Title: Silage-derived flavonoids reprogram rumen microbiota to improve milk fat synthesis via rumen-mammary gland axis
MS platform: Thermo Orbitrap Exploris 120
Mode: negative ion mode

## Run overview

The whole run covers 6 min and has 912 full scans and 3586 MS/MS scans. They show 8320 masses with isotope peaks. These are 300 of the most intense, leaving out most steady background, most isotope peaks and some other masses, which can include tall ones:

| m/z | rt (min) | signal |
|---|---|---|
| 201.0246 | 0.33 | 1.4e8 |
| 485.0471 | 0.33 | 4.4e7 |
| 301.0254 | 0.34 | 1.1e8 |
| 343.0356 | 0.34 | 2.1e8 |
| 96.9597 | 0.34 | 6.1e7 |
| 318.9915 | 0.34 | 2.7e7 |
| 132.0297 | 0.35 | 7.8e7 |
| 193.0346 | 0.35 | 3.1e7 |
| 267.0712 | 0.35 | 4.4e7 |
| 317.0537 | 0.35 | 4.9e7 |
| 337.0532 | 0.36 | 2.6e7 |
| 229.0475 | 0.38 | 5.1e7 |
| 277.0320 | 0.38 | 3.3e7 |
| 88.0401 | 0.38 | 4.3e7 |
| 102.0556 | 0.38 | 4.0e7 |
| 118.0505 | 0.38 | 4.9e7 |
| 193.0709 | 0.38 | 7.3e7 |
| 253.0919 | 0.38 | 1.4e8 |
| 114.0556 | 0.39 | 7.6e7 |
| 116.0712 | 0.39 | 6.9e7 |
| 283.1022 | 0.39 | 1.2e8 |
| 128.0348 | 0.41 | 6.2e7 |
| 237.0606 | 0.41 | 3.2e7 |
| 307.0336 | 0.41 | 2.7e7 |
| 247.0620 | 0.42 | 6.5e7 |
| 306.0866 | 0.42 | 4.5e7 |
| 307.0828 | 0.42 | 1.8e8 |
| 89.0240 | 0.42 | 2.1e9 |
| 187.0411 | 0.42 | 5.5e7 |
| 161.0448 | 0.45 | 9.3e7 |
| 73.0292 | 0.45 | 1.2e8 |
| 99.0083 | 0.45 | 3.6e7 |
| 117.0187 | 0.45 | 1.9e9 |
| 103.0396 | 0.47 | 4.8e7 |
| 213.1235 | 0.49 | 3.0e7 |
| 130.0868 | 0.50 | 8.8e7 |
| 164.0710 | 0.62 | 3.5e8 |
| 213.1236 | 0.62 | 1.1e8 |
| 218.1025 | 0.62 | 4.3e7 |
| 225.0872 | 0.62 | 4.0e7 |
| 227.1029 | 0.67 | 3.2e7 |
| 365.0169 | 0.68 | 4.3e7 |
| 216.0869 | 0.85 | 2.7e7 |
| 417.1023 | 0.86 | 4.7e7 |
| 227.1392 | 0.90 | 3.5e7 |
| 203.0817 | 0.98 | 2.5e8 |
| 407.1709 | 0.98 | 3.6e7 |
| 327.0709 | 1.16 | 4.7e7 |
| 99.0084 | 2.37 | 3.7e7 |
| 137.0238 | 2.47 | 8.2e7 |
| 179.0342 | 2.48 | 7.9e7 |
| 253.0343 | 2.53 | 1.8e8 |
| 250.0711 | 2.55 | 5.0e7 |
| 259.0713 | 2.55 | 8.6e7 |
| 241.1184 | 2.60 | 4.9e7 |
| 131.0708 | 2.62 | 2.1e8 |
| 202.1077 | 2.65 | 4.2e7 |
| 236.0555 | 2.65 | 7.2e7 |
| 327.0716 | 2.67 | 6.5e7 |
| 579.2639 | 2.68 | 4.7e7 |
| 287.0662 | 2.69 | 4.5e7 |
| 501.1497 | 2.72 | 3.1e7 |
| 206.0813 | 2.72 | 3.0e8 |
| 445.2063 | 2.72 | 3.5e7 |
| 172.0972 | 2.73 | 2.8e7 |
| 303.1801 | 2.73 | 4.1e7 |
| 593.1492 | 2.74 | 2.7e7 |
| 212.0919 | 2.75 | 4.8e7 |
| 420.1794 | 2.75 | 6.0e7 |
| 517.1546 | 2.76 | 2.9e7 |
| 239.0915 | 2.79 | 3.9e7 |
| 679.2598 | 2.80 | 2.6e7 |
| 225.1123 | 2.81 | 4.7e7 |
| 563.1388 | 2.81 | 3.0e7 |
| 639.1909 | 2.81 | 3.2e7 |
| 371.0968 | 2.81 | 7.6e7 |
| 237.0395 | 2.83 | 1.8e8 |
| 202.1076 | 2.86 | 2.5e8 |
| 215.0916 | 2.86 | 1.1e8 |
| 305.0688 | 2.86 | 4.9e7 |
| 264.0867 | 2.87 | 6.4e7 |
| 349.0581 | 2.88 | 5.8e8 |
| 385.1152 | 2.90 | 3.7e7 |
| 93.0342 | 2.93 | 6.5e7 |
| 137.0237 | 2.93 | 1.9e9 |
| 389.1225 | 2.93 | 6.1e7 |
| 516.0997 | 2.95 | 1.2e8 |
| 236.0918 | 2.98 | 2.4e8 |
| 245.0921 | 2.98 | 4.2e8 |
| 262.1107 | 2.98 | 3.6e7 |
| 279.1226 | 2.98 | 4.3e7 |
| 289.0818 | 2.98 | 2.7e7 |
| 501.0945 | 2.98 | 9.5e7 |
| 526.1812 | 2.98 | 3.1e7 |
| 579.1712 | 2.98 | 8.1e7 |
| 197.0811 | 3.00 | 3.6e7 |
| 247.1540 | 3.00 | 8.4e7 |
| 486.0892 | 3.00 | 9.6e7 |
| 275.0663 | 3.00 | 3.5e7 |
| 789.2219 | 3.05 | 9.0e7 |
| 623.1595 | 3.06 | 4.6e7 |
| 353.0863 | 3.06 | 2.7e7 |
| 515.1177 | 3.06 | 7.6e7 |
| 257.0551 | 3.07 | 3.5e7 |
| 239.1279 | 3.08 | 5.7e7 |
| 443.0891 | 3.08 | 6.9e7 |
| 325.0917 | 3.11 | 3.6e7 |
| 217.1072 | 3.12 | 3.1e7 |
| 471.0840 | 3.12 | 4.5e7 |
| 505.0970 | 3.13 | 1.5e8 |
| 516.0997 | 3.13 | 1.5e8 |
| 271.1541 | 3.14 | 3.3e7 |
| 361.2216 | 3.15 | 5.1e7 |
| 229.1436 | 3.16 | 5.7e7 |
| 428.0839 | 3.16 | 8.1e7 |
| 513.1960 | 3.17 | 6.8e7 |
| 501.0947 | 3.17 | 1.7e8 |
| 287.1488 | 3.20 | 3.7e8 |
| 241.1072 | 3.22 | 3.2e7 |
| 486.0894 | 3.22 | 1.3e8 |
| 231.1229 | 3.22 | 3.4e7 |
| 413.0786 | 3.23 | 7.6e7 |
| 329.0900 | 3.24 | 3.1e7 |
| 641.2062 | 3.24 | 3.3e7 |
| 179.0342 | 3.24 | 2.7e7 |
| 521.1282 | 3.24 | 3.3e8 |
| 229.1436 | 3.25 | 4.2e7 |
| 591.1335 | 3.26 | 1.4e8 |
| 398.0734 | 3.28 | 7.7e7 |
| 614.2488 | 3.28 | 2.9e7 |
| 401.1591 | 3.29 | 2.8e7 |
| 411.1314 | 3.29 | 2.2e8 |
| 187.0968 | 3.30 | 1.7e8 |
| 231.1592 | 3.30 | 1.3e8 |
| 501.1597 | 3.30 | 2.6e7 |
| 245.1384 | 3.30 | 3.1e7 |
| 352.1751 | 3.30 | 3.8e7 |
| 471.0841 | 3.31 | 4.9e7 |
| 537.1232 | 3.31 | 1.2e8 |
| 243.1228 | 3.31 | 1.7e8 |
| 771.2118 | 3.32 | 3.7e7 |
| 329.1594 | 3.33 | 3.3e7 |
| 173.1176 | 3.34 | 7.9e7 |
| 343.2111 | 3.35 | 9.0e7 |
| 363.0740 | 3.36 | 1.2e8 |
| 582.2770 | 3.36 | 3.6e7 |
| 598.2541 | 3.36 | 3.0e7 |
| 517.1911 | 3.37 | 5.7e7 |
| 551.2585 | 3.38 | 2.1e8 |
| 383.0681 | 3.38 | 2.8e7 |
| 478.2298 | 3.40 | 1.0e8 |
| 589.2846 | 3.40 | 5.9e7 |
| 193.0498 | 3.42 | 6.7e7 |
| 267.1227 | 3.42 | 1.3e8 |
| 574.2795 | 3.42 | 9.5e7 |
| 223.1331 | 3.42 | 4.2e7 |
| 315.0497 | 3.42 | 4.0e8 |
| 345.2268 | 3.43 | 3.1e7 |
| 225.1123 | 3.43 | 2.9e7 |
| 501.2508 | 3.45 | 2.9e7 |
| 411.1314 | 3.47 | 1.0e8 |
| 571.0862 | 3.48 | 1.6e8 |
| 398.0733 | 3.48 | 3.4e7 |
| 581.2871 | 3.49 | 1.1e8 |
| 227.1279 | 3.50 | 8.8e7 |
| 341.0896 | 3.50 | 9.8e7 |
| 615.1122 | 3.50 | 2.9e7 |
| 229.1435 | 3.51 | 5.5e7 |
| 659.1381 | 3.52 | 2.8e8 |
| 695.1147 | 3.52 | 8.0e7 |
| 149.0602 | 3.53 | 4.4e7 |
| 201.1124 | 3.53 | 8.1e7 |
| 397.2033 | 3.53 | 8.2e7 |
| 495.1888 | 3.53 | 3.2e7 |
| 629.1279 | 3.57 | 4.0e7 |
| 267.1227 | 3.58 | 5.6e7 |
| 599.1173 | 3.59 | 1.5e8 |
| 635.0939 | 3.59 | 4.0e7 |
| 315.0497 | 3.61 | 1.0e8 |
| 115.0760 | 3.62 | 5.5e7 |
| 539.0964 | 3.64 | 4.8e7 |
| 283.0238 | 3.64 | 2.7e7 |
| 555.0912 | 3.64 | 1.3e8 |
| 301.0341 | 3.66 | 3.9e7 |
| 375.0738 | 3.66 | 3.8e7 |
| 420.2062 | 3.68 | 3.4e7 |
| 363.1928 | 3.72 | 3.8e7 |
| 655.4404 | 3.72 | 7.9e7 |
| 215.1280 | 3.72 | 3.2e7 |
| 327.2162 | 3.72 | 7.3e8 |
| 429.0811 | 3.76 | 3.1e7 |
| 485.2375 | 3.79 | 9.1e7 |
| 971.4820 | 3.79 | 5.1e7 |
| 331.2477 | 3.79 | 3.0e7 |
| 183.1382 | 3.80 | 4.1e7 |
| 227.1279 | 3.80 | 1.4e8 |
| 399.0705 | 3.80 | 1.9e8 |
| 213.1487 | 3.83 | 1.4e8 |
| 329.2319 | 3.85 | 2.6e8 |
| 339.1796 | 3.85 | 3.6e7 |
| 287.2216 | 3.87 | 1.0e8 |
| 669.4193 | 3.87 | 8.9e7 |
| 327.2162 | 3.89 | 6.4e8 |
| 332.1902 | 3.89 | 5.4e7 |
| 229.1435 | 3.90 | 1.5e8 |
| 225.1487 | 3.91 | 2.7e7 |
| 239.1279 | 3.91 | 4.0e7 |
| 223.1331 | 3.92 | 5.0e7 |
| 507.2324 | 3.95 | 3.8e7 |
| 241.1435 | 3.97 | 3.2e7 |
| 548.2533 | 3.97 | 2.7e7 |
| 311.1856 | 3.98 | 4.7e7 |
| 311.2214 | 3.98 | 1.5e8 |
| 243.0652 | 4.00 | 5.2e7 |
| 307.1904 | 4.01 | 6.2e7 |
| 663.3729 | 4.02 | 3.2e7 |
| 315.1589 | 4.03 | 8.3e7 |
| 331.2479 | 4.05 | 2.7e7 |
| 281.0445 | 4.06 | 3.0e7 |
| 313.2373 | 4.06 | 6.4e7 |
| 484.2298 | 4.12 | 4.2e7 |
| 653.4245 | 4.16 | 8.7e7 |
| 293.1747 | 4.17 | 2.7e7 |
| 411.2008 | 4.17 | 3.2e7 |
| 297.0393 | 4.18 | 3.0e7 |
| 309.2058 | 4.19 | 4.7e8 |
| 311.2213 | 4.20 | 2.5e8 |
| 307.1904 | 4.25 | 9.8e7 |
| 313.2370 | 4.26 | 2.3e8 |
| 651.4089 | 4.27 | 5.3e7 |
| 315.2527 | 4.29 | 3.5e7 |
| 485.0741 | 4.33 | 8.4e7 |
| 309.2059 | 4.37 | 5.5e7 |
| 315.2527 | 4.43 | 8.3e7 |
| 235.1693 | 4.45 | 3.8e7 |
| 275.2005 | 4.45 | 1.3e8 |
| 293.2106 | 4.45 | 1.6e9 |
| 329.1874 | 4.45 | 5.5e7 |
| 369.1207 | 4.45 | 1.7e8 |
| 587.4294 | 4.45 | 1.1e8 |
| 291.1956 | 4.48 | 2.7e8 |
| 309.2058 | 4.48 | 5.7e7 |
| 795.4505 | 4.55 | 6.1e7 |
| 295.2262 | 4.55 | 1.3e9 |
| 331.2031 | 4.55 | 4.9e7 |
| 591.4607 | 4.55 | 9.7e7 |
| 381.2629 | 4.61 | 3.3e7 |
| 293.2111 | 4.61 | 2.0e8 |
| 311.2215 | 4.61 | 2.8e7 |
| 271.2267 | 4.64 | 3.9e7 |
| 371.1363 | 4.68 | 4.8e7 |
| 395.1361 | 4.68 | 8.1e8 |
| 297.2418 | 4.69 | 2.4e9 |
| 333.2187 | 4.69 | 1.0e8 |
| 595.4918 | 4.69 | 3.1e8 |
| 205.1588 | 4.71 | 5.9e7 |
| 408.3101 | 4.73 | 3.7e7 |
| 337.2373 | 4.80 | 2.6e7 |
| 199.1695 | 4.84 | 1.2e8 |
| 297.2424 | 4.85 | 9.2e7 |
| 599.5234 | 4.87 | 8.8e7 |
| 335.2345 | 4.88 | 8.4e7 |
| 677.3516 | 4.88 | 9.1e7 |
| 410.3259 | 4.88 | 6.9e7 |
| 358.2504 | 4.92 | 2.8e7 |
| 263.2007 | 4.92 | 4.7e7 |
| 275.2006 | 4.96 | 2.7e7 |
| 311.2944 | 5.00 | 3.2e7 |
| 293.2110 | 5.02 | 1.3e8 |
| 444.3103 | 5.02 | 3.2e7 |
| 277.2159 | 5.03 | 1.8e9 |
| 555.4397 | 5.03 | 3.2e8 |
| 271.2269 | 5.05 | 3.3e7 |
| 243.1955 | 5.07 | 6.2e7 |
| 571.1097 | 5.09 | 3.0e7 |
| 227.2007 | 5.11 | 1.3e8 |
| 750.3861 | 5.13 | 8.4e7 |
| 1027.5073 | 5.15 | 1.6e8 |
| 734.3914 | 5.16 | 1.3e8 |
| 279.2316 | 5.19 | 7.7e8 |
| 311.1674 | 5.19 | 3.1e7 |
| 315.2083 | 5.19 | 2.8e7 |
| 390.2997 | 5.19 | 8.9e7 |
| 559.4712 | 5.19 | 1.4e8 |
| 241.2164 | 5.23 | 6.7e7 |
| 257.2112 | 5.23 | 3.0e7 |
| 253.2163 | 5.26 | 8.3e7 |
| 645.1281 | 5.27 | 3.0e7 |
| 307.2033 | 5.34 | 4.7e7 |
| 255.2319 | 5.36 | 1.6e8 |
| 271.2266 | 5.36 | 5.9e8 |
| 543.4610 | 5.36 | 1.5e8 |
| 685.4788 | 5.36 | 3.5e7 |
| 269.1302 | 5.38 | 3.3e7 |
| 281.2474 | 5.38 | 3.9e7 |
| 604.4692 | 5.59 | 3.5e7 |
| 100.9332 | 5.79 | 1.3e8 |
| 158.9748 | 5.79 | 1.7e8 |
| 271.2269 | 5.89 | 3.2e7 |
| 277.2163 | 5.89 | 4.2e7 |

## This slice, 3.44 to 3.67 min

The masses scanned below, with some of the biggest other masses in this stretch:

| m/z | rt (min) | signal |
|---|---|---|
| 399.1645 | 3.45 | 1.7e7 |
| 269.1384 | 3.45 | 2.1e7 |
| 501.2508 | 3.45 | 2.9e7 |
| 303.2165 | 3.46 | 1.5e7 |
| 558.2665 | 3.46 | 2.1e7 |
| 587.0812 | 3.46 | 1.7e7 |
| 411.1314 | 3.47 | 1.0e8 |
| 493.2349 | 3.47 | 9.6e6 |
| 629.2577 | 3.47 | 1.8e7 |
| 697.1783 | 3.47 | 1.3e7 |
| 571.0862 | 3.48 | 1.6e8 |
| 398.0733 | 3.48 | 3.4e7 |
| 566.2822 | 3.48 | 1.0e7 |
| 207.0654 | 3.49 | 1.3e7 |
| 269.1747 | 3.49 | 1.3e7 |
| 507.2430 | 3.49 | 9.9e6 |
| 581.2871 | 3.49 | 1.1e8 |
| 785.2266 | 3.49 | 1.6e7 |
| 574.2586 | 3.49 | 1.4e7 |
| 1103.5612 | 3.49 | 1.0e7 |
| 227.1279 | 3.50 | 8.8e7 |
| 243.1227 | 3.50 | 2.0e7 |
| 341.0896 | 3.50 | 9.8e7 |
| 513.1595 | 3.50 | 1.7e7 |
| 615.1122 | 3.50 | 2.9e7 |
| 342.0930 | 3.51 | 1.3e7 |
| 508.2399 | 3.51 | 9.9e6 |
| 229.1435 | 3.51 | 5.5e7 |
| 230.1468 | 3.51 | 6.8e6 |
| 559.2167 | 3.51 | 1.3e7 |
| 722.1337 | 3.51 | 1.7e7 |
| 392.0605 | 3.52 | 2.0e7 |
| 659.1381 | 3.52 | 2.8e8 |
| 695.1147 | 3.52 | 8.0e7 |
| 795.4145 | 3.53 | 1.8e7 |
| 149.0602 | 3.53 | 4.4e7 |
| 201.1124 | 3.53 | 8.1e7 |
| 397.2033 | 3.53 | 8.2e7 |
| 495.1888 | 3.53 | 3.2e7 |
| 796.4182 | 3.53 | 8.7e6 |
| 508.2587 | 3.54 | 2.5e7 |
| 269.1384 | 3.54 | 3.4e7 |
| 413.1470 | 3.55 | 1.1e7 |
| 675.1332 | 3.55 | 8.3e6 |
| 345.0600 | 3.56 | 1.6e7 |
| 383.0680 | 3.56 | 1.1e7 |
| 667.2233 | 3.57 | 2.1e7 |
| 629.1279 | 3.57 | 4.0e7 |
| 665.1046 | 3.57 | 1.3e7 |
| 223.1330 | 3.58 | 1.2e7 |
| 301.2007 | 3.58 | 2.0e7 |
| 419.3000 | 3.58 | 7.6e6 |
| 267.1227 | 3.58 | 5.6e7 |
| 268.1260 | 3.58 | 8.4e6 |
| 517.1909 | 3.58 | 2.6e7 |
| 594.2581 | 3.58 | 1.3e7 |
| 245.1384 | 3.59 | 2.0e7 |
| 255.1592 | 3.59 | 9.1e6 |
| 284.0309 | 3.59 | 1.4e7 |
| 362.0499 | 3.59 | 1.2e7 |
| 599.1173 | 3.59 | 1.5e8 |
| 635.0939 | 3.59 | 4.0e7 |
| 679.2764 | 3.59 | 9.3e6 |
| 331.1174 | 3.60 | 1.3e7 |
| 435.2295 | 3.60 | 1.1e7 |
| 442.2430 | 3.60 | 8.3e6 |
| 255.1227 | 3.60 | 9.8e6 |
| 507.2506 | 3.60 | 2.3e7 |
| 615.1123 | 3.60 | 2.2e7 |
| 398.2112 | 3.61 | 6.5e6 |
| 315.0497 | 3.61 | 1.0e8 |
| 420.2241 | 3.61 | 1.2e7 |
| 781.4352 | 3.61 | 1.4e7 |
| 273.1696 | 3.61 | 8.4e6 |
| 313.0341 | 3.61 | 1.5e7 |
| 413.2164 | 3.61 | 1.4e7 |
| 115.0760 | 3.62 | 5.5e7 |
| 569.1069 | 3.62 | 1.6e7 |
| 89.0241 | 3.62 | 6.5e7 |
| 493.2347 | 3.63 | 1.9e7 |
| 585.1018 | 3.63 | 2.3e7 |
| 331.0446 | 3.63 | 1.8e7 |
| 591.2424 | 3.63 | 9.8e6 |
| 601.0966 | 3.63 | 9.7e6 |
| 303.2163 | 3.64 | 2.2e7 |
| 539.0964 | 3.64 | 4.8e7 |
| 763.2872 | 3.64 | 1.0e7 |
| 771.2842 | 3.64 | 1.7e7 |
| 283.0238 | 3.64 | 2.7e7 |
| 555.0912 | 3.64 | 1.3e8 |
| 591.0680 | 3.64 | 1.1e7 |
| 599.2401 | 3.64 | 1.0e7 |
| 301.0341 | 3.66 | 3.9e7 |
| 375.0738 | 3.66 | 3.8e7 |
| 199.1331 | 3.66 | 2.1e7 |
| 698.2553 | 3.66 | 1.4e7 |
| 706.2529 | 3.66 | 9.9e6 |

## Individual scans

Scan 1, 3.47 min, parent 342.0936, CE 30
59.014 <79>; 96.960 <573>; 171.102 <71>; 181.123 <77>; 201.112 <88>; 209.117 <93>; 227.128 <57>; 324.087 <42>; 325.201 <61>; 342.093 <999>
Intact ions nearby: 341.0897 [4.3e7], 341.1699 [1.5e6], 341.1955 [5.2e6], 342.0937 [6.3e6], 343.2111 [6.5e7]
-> C12H21O9S-; most likely C12H22O9S as [M-H]-. No structure assigned. What was isolated is the M+1 isotope of that ion. Confidence 0.72.

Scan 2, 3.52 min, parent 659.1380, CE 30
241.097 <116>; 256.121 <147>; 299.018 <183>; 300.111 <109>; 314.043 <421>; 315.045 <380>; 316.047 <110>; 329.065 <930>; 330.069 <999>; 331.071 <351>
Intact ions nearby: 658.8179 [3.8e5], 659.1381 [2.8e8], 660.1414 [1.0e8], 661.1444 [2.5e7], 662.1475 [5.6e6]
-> The ion is C34H27O14-.

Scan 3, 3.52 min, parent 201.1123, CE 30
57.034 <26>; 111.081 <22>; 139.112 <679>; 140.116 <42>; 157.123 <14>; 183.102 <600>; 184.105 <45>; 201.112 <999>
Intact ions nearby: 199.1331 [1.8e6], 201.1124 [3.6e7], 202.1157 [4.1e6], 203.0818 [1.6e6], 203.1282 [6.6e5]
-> Sebacic acid, C10H18O4, [M-H]-, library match (level 2). SMILES O=C(O)CCCCCCCCC(=O)O Shorthand FA 10:1;O2. Isomers are not excluded.
Annotated peaks: 201.112: precursor | 183.102: C10H15O3- loss of H2O | 157.123: C9H17O2- loss of CO2 | 139.112: C9H15O- loss of CH2O3 | 111.081: C7H11O- loss of C3H6O3 | 57.034: C3H5O-

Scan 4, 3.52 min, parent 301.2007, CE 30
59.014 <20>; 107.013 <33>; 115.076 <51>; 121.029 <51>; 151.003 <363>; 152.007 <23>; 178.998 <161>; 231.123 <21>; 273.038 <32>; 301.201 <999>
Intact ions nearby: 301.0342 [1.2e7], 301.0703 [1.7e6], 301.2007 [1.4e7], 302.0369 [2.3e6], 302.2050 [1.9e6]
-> Best ion formula, uncertain: C16H29O5-. The spectrum may be mixed.

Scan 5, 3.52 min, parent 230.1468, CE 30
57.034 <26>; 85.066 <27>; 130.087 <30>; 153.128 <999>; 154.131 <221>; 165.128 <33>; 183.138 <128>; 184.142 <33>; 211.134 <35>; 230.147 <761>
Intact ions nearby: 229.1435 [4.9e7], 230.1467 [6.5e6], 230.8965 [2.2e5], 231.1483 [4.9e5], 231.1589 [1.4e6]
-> The ion is C12H21O4-. What was isolated is the M+1 isotope of that ion. Confidence 0.92.

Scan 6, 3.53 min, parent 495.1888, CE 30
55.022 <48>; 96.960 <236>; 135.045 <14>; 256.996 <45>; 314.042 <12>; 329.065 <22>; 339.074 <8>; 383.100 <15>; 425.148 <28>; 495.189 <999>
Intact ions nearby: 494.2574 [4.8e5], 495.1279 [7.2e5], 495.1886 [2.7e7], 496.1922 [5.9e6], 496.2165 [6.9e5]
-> Best ion formula, uncertain: C21H35O11S-. Confidence 0.83.
Annotated peaks: 495.189: precursor | 425.148: C17H29O10S- loss of C4H6O | 383.100: C14H23O10S- | 256.996: C6H9O9S- | 135.045: C8H7O2- | 96.960: HO4S-

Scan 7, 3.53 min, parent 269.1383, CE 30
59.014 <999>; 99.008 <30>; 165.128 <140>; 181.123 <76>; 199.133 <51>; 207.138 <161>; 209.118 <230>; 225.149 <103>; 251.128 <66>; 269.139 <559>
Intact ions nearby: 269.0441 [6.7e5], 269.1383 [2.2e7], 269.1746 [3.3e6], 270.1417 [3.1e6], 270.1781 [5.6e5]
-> The ion is C14H21O5-. Confidence 1.00.
Annotated peaks: 269.139: precursor | 251.128: C14H19O4- loss of H2O | 225.149: C13H21O3- loss of CO2 | 209.118: C12H17O3- loss of C2H4O2 | 207.138: C13H19O2- loss of CH2O3 | 199.133: C11H19O3- loss of C3H2O2 | 181.123: C11H17O2- loss of C3H4O3 | 165.128: C11H17O- | 59.014: C2H3O2-

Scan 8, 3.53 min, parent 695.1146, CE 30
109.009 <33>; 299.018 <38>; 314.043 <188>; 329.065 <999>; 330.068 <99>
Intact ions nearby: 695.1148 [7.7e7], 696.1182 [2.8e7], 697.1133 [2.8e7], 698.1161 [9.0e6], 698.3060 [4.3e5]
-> Comes out with scan 2, and the two masses fit one molecule, C34H28O14, as [M-H]- there and [M+Cl]- here. That would make the ion C34H28ClO14-.
Annotated peaks: 329.065: C17H13O7- | 314.043: C16H10O7-•

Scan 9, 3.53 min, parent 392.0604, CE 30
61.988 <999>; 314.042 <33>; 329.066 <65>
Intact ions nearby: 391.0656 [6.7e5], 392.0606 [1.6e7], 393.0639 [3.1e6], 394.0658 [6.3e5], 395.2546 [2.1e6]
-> Formula only (level 4): ion C17H14NO10-; adduct uncertain.

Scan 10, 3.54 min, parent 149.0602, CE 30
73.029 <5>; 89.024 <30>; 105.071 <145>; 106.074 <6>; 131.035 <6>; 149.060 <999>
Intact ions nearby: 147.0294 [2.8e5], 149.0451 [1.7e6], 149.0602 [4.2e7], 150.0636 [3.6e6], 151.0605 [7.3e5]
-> C9H9O2-; most likely C9H10O2 as [M-H]-. No structure assigned. Confidence 1.00.
Structure candidates for C9H10O2 [M-H]-, most likely first: 22% Hydrocinnamic acid, O=C(O)CCc1ccccc1 | 10% 2,4-dimethylbenzoic acid, Cc1ccc(C(=O)O)c(C)c1 | 9% 3,4-Dimethylbenzoic acid, Cc1ccc(C(=O)O)cc1C | 8% 2,3-dimethylbenzoic acid, Cc1cccc(C(=O)O)c1C | 6% 3,5-dimethylbenzoic acid, Cc1cc(C)cc(C(=O)O)c1 | 45% something else
Annotated peaks: 149.060: precursor | 105.071: C8H9- loss of CO2

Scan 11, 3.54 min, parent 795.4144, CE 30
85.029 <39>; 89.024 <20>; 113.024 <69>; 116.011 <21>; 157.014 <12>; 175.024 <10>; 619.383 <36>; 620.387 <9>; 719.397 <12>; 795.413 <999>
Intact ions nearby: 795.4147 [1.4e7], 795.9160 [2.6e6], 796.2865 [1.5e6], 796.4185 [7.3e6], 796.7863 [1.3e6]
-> C41H63O15-; most likely C41H64O15 as [M-H]-. No structure assigned. Confidence 0.99.
Annotated peaks: 795.413: precursor | 719.397: C39H59O12- loss of C2H4O3 | 619.383: C35H55O9- | 175.024: C6H7O6- | 157.014: C6H5O5- | 113.024: C5H5O3- | 89.024: C3H5O3- | 85.029: C4H5O2-

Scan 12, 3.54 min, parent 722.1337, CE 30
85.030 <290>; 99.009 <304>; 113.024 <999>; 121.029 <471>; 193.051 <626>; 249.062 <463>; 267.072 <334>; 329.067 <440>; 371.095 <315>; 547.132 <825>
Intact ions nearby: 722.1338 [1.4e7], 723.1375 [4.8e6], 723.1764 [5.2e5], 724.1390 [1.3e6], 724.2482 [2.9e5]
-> Elutes with scan 2, and together they fit one molecule, C34H28O14, as [M-H]- there and [M+NO3]- here. Without that clue: By mass alone: 113.024 C5H5O3-, 99.009 C4H3O3-, 85.030 C4H5O2-. Possible markers: 113.024 (hexuronic acid or hexose fragment). No formula scored well. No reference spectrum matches.

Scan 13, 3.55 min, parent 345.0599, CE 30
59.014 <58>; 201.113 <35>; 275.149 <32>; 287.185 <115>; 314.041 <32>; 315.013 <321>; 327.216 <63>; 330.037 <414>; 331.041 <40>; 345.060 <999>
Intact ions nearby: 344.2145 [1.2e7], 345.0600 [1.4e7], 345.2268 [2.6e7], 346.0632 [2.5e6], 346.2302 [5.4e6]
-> The ion is C17H13O8-. Confidence 0.93.
Annotated peaks: 345.060: precursor | 330.037: C16H10O8-• | 59.014: C2H3O2-

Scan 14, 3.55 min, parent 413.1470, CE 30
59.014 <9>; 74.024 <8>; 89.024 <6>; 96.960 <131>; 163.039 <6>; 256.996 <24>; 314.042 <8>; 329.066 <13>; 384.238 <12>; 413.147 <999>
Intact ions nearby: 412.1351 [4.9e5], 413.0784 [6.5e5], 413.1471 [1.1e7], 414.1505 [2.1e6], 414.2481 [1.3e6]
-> Best ion formula, uncertain: C16H29O10S-. Confidence 0.51.
Annotated peaks: 413.147: precursor | 256.996: C6H9O9S- | 163.039: C9H7O3- | 96.960: HO4S- | 89.024: C3H5O3- | 59.014: C2H3O2-

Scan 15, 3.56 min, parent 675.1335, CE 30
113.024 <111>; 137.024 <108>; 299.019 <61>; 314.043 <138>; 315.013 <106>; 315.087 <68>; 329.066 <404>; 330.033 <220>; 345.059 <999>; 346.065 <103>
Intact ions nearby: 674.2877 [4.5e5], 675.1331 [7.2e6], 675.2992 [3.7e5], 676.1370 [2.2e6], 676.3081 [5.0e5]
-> By mass alone: 113.024 C5H5O3-. No formula scored well. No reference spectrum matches.

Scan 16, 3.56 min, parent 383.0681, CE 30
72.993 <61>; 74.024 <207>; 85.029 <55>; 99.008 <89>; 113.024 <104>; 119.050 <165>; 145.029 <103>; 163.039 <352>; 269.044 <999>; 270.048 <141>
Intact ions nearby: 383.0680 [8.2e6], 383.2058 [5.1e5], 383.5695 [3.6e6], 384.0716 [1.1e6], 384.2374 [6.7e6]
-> Likely multiply charged ion. This ion alone may not settle the call. Confidence 0.90.

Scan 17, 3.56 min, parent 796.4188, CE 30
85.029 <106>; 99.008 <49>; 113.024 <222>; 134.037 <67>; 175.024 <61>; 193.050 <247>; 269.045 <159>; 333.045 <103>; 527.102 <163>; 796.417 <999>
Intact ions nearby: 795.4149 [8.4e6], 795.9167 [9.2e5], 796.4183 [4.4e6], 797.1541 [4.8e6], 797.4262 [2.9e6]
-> C41H63O15-; most likely C41H64O15 as [M-H]-. No structure assigned. What was isolated is the M+1 isotope of that ion. Confidence 0.90. The spectrum may be mixed.

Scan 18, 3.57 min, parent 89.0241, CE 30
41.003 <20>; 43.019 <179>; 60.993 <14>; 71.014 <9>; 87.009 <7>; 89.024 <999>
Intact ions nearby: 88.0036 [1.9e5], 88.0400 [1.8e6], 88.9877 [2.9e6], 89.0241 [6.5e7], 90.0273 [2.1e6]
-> The ion is C3H5O3-. Confidence 1.00.
Annotated peaks: 89.024: precursor | 71.014: C3H3O2- loss of H2O | 60.993: CHO3- loss of C2H4 | 43.019: C2H3O- loss of CH2O2 | 41.003: C2HO- loss of CH4O2

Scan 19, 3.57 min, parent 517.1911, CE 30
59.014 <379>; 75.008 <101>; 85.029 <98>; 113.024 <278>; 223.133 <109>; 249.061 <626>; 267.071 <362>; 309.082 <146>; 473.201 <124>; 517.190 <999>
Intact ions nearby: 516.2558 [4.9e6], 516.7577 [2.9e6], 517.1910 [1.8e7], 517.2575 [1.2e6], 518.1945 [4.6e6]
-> C23H33O13-; most likely C23H34O13 as [M-H]-. No structure assigned. Confidence 0.97.
Annotated peaks: 517.190: precursor | 473.201: C22H33O11- loss of CO2 | 309.082: C11H17O10- | 267.071: C9H15O9- | 249.061: C9H13O8- | 223.133: C13H19O3- | 113.024: C5H5O3- | 85.029: C4H5O2- | 75.008: C2H3O3- | 59.014: C2H3O2-

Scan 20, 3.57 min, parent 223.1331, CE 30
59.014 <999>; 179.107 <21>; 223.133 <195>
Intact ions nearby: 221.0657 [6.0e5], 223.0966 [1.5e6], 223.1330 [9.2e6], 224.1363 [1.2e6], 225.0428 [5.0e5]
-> Appears at about the same time as scan 19, which has this ion among its fragments, so it may be a piece formed before the scan. Going by this scan only: The ion is C13H19O3-. Confidence 1.00.
Annotated peaks: 223.133: precursor | 59.014: C2H3O2-

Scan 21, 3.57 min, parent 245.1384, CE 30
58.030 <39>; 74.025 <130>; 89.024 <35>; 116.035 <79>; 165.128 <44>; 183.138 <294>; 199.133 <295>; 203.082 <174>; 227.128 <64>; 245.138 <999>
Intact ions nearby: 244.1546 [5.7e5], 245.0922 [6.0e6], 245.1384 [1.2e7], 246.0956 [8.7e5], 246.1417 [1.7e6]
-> The ion is C12H21O5-. Confidence 1.00. Class: Hydroxy acids and derivatives.
Annotated peaks: 245.138: precursor | 227.128: C12H19O4- loss of H2O | 199.133: C11H19O3- loss of CH2O2 | 183.138: C11H19O2- loss of CH2O3 | 165.128: C11H17O- loss of CH4O4 | 89.024: C3H5O3-

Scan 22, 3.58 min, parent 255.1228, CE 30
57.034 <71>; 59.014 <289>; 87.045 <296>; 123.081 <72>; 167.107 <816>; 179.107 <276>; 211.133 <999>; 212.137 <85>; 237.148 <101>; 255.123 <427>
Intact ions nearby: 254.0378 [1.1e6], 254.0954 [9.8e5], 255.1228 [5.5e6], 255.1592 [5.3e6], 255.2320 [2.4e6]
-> The ion is C13H19O5-. Confidence 1.00.
Annotated peaks: 255.123: precursor | 211.133: C12H19O3- loss of CO2 | 179.107: C11H15O2- loss of C2H4O3 | 167.107: C10H15O2- loss of C3H4O3 | 123.081: C8H11O- | 87.045: C4H7O2- | 59.014: C2H3O2- | 57.034: C3H5O-

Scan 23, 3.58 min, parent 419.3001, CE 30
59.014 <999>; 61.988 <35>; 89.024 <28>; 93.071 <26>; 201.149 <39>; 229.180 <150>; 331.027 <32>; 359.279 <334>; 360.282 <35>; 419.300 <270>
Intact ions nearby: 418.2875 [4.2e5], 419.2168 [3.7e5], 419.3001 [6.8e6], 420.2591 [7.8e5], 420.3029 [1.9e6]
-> Precursor ion composition C22H43O7-; no structure assigned.
Annotated peaks: 419.300: precursor | 359.279: C20H39O5- loss of C2H4O2 | 229.180: C13H25O3- | 59.014: C2H3O2-

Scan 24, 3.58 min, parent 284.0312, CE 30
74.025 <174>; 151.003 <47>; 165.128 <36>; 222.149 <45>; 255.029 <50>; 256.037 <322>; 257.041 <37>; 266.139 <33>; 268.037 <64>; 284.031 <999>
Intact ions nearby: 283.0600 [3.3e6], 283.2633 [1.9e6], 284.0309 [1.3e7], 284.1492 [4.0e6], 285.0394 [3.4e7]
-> Losses from the precursor: CO to 256.037. By mass alone: 74.025 C2H4NO2-. Possible markers: 74.025 (glycinate). Candidate ion formulas, none certain: C12H11ClNO5-, score 0.17. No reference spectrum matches.

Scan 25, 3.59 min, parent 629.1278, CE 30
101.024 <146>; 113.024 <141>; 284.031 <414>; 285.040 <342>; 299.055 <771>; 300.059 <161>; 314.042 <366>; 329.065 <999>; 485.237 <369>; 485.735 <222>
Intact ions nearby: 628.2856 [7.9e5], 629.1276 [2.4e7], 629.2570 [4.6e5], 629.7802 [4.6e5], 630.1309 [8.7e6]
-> By mass alone: 113.024 C5H5O3-, 101.024 C4H5O3-. No formula scored well. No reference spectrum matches.

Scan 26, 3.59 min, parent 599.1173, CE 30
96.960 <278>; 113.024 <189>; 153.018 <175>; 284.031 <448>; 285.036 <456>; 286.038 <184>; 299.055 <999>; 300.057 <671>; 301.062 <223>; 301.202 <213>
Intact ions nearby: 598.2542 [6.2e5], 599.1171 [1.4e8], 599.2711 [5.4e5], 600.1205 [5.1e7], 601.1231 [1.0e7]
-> Best ion formula, uncertain: C32H23O12-. Confidence 0.86.
Annotated peaks: 299.055: C16H11O6- | 284.031: C15H8O6-• | 153.018: C7H5O4- | 113.024: C5H5O3-

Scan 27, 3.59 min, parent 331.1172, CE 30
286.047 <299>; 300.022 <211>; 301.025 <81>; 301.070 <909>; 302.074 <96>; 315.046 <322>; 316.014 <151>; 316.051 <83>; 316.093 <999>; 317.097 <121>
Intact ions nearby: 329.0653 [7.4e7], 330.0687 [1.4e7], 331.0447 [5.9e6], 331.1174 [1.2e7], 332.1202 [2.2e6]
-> C18H19O6-; most likely C18H20O6 as [M-H]-. No structure assigned.

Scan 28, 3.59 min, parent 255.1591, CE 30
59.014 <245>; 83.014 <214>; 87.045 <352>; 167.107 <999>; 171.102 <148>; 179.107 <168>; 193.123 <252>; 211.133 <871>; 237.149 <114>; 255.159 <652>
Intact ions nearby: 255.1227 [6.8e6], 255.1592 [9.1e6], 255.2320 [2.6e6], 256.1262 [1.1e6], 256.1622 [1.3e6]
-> The ion is C14H23O4-. Confidence 1.00.
Annotated peaks: 255.159: precursor | 237.149: C14H21O3- loss of H2O | 211.133: C12H19O3- loss of C2H4O | 193.123: C12H17O2- loss of C2H6O2 | 179.107: C11H15O2- loss of C3H8O2 | 171.102: C9H15O3- loss of C5H8O | 167.107: C10H15O2- loss of C4H8O2 | 87.045: C4H7O2- | 83.014: C4H3O2- | 59.014: C2H3O2-

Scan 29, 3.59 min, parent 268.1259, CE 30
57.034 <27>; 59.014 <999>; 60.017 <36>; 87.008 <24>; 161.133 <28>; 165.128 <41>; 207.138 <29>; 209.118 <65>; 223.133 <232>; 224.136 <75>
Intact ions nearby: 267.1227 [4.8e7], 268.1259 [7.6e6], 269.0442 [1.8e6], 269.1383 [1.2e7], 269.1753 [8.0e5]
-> C14H19O5-; most likely C14H20O5 as [M-H]-. No structure assigned. What was isolated is the M+1 isotope of that ion. Confidence 0.91.

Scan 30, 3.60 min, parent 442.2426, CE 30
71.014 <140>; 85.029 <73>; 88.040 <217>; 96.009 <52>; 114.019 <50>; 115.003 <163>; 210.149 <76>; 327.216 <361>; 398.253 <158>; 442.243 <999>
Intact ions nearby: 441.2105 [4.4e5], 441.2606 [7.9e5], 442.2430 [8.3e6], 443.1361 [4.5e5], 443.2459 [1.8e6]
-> C22H36NO8-; most likely C22H37NO8 as [M-H]-. No structure assigned. Confidence 0.99. Class: Carboxylic acids and derivatives.
Annotated peaks: 442.243: precursor | 398.253: C21H36NO6- loss of CO2 | 327.216: C18H31O5- | 210.149: C12H20NO2- | 115.003: C4H3O4- | 114.019: C4H4NO3- | 96.009: C4H2NO2- | 88.040: C3H6NO2- | 85.029: C4H5O2- | 71.014: C3H3O2-

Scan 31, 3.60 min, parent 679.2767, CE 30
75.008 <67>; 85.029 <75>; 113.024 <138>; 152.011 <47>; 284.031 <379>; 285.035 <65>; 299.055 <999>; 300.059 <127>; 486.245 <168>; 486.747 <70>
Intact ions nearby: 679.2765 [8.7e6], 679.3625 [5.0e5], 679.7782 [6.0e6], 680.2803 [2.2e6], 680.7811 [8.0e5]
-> Likely multiply charged ion. This ion alone may not settle the call. Confidence 0.90.

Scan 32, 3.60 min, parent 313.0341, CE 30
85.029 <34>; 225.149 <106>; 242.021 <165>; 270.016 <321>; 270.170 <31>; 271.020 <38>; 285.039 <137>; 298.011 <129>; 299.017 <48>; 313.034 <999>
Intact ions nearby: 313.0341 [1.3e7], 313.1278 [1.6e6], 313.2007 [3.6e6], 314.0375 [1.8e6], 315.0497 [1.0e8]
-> C16H9O7-; most likely C16H10O7 as [M-H]-. No structure assigned. Confidence 0.99.
Annotated peaks: 313.034: precursor | 285.039: C15H9O6- loss of CO

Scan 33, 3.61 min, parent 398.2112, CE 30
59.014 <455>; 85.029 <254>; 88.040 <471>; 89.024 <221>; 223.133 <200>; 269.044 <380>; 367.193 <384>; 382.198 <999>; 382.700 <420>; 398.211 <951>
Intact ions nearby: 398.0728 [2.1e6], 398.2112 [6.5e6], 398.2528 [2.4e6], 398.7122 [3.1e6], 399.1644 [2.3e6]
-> By mass alone: 89.024 C3H5O3-, 88.040 C3H6NO2-, 85.029 C4H5O2-, 59.014 C2H3O2-. Possible markers: 89.024 (lactate). No formula scored well. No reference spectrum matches. The spectrum may be mixed.

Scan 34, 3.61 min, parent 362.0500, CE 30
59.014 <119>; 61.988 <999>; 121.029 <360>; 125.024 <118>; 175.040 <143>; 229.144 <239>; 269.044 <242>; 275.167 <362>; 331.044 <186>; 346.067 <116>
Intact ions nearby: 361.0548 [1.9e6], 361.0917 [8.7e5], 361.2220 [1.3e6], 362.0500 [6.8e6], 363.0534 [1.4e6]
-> By mass alone: 125.024 C6H5O3-, 59.014 C2H3O2-. No formula scored well. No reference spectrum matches.

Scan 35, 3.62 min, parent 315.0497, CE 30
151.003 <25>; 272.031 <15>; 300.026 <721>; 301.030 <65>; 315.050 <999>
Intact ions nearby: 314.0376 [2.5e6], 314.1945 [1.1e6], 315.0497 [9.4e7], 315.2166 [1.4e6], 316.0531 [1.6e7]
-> The ion is C16H11O7-. Confidence 1.00.
Annotated peaks: 315.050: precursor | 300.026: C15H8O7-•

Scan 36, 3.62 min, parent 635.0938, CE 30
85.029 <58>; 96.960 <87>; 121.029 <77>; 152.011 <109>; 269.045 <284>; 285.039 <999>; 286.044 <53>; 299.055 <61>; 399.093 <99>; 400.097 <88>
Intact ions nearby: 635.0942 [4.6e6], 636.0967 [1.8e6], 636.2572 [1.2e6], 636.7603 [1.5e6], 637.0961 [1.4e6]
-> Best ion formula, uncertain: C32H24ClO12-. This ion alone may not settle the call. Confidence 0.84.
Annotated peaks: 299.055: C16H11O6- | 285.039: C15H9O6- | 269.045: C15H9O5- | 152.011: C7H4O4-• | 121.029: C7H5O2- | 85.029: C4H5O2-

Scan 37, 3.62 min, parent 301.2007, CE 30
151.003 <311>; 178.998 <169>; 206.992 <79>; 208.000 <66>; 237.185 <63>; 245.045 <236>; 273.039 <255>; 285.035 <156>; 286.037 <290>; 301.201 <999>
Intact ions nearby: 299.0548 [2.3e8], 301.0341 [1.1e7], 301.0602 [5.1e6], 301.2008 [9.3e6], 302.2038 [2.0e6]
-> Best ion formula, uncertain: C16H29O5-. A better scan would help confirm this. The spectrum may be mixed.

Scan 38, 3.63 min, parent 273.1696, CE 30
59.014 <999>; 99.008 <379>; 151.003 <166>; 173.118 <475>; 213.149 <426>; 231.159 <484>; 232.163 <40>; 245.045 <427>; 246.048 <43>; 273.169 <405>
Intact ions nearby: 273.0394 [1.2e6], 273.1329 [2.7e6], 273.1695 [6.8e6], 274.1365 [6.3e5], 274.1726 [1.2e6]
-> The ion is C14H25O5-. Confidence 1.00.
Annotated peaks: 273.169: precursor | 231.159: C12H23O4- loss of C2H2O | 213.149: C12H21O3- loss of C2H4O2 | 173.118: C9H17O3- | 99.008: C4H3O3- | 59.014: C2H3O2-

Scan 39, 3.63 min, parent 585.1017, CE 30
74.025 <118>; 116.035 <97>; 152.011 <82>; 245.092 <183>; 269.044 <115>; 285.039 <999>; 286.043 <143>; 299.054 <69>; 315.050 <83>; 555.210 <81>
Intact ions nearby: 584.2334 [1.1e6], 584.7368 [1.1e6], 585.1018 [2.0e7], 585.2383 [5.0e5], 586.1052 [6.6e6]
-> Best ion formula, uncertain: C31H21O12-. This ion alone may not settle the call. Confidence 0.76.
Annotated peaks: 315.050: C16H11O7- | 299.054: C16H11O6- | 285.039: C15H9O6- | 269.044: C15H9O5-

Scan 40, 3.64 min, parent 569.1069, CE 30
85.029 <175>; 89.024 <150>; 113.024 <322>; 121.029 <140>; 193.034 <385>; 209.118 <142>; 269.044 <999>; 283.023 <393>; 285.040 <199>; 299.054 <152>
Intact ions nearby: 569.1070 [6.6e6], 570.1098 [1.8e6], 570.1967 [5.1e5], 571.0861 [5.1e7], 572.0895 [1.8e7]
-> By mass alone: 113.024 C5H5O3-, 89.024 C3H5O3-, 85.029 C4H5O2-. Possible markers: 113.024 (hexuronic acid or hexose fragment). No formula scored well. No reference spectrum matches.

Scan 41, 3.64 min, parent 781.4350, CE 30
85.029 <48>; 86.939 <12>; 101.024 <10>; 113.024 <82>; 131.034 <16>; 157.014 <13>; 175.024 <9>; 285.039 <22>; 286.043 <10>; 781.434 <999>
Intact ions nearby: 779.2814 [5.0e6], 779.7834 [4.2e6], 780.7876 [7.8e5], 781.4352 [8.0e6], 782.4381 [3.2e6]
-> C41H65O14-; most likely C41H66O14 as [M-H]-. No structure assigned. Confidence 0.80.
Annotated peaks: 781.434: precursor | 285.039: C15H9O6- | 175.024: C6H7O6- | 157.014: C6H5O5- | 131.034: C5H7O4- | 113.024: C5H5O3- | 101.024: C4H5O3- | 85.029: C4H5O2-

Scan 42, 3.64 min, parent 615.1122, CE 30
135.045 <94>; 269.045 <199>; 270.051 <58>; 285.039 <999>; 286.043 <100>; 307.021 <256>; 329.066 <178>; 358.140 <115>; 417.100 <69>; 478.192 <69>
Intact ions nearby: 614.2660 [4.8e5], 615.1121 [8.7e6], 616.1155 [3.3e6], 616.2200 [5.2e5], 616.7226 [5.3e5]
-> Best ion formula, uncertain: C32H23O13-. This ion alone may not settle the call. Confidence 0.71.
Annotated peaks: 329.066: C17H13O7- | 285.039: C15H9O6- | 269.045: C15H9O5- | 135.045: C8H7O2-

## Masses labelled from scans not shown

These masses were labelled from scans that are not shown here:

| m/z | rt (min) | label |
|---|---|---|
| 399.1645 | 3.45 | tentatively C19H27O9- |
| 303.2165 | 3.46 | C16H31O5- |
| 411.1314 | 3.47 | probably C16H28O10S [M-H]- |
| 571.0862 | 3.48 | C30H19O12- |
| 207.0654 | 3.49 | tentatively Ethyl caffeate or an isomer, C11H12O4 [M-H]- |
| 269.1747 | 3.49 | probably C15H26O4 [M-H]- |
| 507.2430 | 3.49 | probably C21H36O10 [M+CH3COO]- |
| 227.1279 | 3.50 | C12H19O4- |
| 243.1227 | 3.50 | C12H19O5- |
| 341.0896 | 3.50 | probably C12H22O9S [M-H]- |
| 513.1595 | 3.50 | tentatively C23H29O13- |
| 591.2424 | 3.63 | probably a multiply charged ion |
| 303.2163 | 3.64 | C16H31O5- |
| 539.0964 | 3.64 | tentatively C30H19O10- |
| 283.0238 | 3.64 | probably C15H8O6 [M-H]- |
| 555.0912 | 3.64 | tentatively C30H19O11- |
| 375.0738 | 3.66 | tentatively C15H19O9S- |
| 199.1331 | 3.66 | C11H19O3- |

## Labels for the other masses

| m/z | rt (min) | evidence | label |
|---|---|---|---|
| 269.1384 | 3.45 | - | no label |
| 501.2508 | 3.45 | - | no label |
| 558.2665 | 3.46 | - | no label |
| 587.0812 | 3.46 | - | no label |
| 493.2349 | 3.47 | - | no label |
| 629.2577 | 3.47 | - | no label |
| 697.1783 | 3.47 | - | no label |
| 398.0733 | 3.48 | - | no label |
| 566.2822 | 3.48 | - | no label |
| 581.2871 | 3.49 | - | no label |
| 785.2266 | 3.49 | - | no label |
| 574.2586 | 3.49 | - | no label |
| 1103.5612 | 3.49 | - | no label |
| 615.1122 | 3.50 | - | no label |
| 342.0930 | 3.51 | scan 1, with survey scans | probably an isotope peak of 341.0896 |
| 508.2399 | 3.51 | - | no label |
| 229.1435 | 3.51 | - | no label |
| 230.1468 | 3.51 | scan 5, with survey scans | probably an isotope peak of 229.1435 |
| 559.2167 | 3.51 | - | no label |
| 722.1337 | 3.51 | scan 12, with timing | probably [M+NO3]- of the molecule that gives 659.1381 (C34H28O14) |
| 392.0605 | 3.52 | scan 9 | C17H14NO10- |
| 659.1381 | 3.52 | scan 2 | probably C34H27O14-, which with 695.1147 and 722.1337 fits [M-H]- of C34H28O14 |
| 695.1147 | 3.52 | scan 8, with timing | probably [M+Cl]- of the molecule that gives 659.1381 (C34H28O14) |
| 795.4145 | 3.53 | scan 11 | probably C41H64O15 [M-H]- |
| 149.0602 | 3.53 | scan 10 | probably C9H10O2 [M-H]- |
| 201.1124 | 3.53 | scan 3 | putatively Sebacic acid, C10H18O4 [M-H]- |
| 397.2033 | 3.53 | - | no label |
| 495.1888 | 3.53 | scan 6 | tentatively C21H35O11S- |
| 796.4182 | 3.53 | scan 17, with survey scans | probably an isotope peak of 795.4145 |
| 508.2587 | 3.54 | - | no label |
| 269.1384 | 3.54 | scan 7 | C14H21O5- |
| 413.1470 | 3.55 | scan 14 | tentatively C16H29O10S- |
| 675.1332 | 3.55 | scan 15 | no label |
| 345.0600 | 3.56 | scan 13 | C17H13O8- |
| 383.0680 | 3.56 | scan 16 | probably a multiply charged ion |
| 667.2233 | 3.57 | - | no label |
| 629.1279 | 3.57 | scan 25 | no label |
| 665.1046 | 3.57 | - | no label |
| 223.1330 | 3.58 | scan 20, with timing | C13H19O3-, probably an in-source fragment of the molecule that gives 517.1909 (C23H34O13) |
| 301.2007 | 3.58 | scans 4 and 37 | tentatively C16H29O5- (the spectrum may be mixed) |
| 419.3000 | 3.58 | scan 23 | C22H43O7- |
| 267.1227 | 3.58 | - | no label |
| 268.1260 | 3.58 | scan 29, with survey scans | probably an isotope peak of 267.1227 |
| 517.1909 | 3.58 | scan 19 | probably C23H34O13 [M-H]- |
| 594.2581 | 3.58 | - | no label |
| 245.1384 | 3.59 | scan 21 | C12H21O5- |
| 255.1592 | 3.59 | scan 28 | C14H23O4- |
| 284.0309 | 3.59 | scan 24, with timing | probably an in-source fragment of the molecule that gives 599.1173 (tentatively C32H23O12-) |
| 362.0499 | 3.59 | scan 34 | no label |
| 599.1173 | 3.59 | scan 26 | tentatively C32H23O12- |
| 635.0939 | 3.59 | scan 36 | tentatively C32H24ClO12- |
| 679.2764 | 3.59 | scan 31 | probably a multiply charged ion |
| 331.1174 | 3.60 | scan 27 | probably C18H20O6 [M-H]- |
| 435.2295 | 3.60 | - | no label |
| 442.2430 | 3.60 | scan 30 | probably C22H37NO8 [M-H]- |
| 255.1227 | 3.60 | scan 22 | C13H19O5- |
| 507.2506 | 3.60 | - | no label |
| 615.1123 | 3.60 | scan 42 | tentatively C32H23O13- |
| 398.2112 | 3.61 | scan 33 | no label |
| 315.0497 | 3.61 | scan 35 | C16H11O7- |
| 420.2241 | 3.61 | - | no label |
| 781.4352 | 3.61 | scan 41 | probably C41H66O14 [M-H]- |
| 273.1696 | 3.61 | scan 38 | C14H25O5- |
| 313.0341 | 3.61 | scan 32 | probably C16H10O7 [M-H]- |
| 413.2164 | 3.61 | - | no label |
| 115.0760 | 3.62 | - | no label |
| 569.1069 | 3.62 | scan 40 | no label |
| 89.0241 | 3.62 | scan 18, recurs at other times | C3H5O3- (perhaps background, or a peak's tail) |
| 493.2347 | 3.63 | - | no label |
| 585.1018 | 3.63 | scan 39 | tentatively C31H21O12- |
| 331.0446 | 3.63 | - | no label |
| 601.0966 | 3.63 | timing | probably [M+HCOO]- of the molecule that gives 555.0912 (tentatively C30H20O11) |
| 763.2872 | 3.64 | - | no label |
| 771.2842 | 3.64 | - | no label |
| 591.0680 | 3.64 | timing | probably [M+Cl]- of the molecule that gives 555.0912 (tentatively C30H20O11) |
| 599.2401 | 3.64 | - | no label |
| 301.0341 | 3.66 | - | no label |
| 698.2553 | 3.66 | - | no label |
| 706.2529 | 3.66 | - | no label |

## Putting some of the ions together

- At 3.52 min, 3 masses probably come from one molecule, C34H28O14: 659.1381 [M-H]-, 695.1147 [M+Cl]- and 722.1337 [M+NO3]-.
- At 3.58 min, 2 masses probably come from one molecule, C23H34O13: 517.1909 [M-H]- and 223.1330 fragment.
- At 3.64 min, 3 masses probably come from one molecule, C30H20O11: 555.0912 [M-H]-, 601.0966 [M+HCOO]- and 591.0680 [M+Cl]-.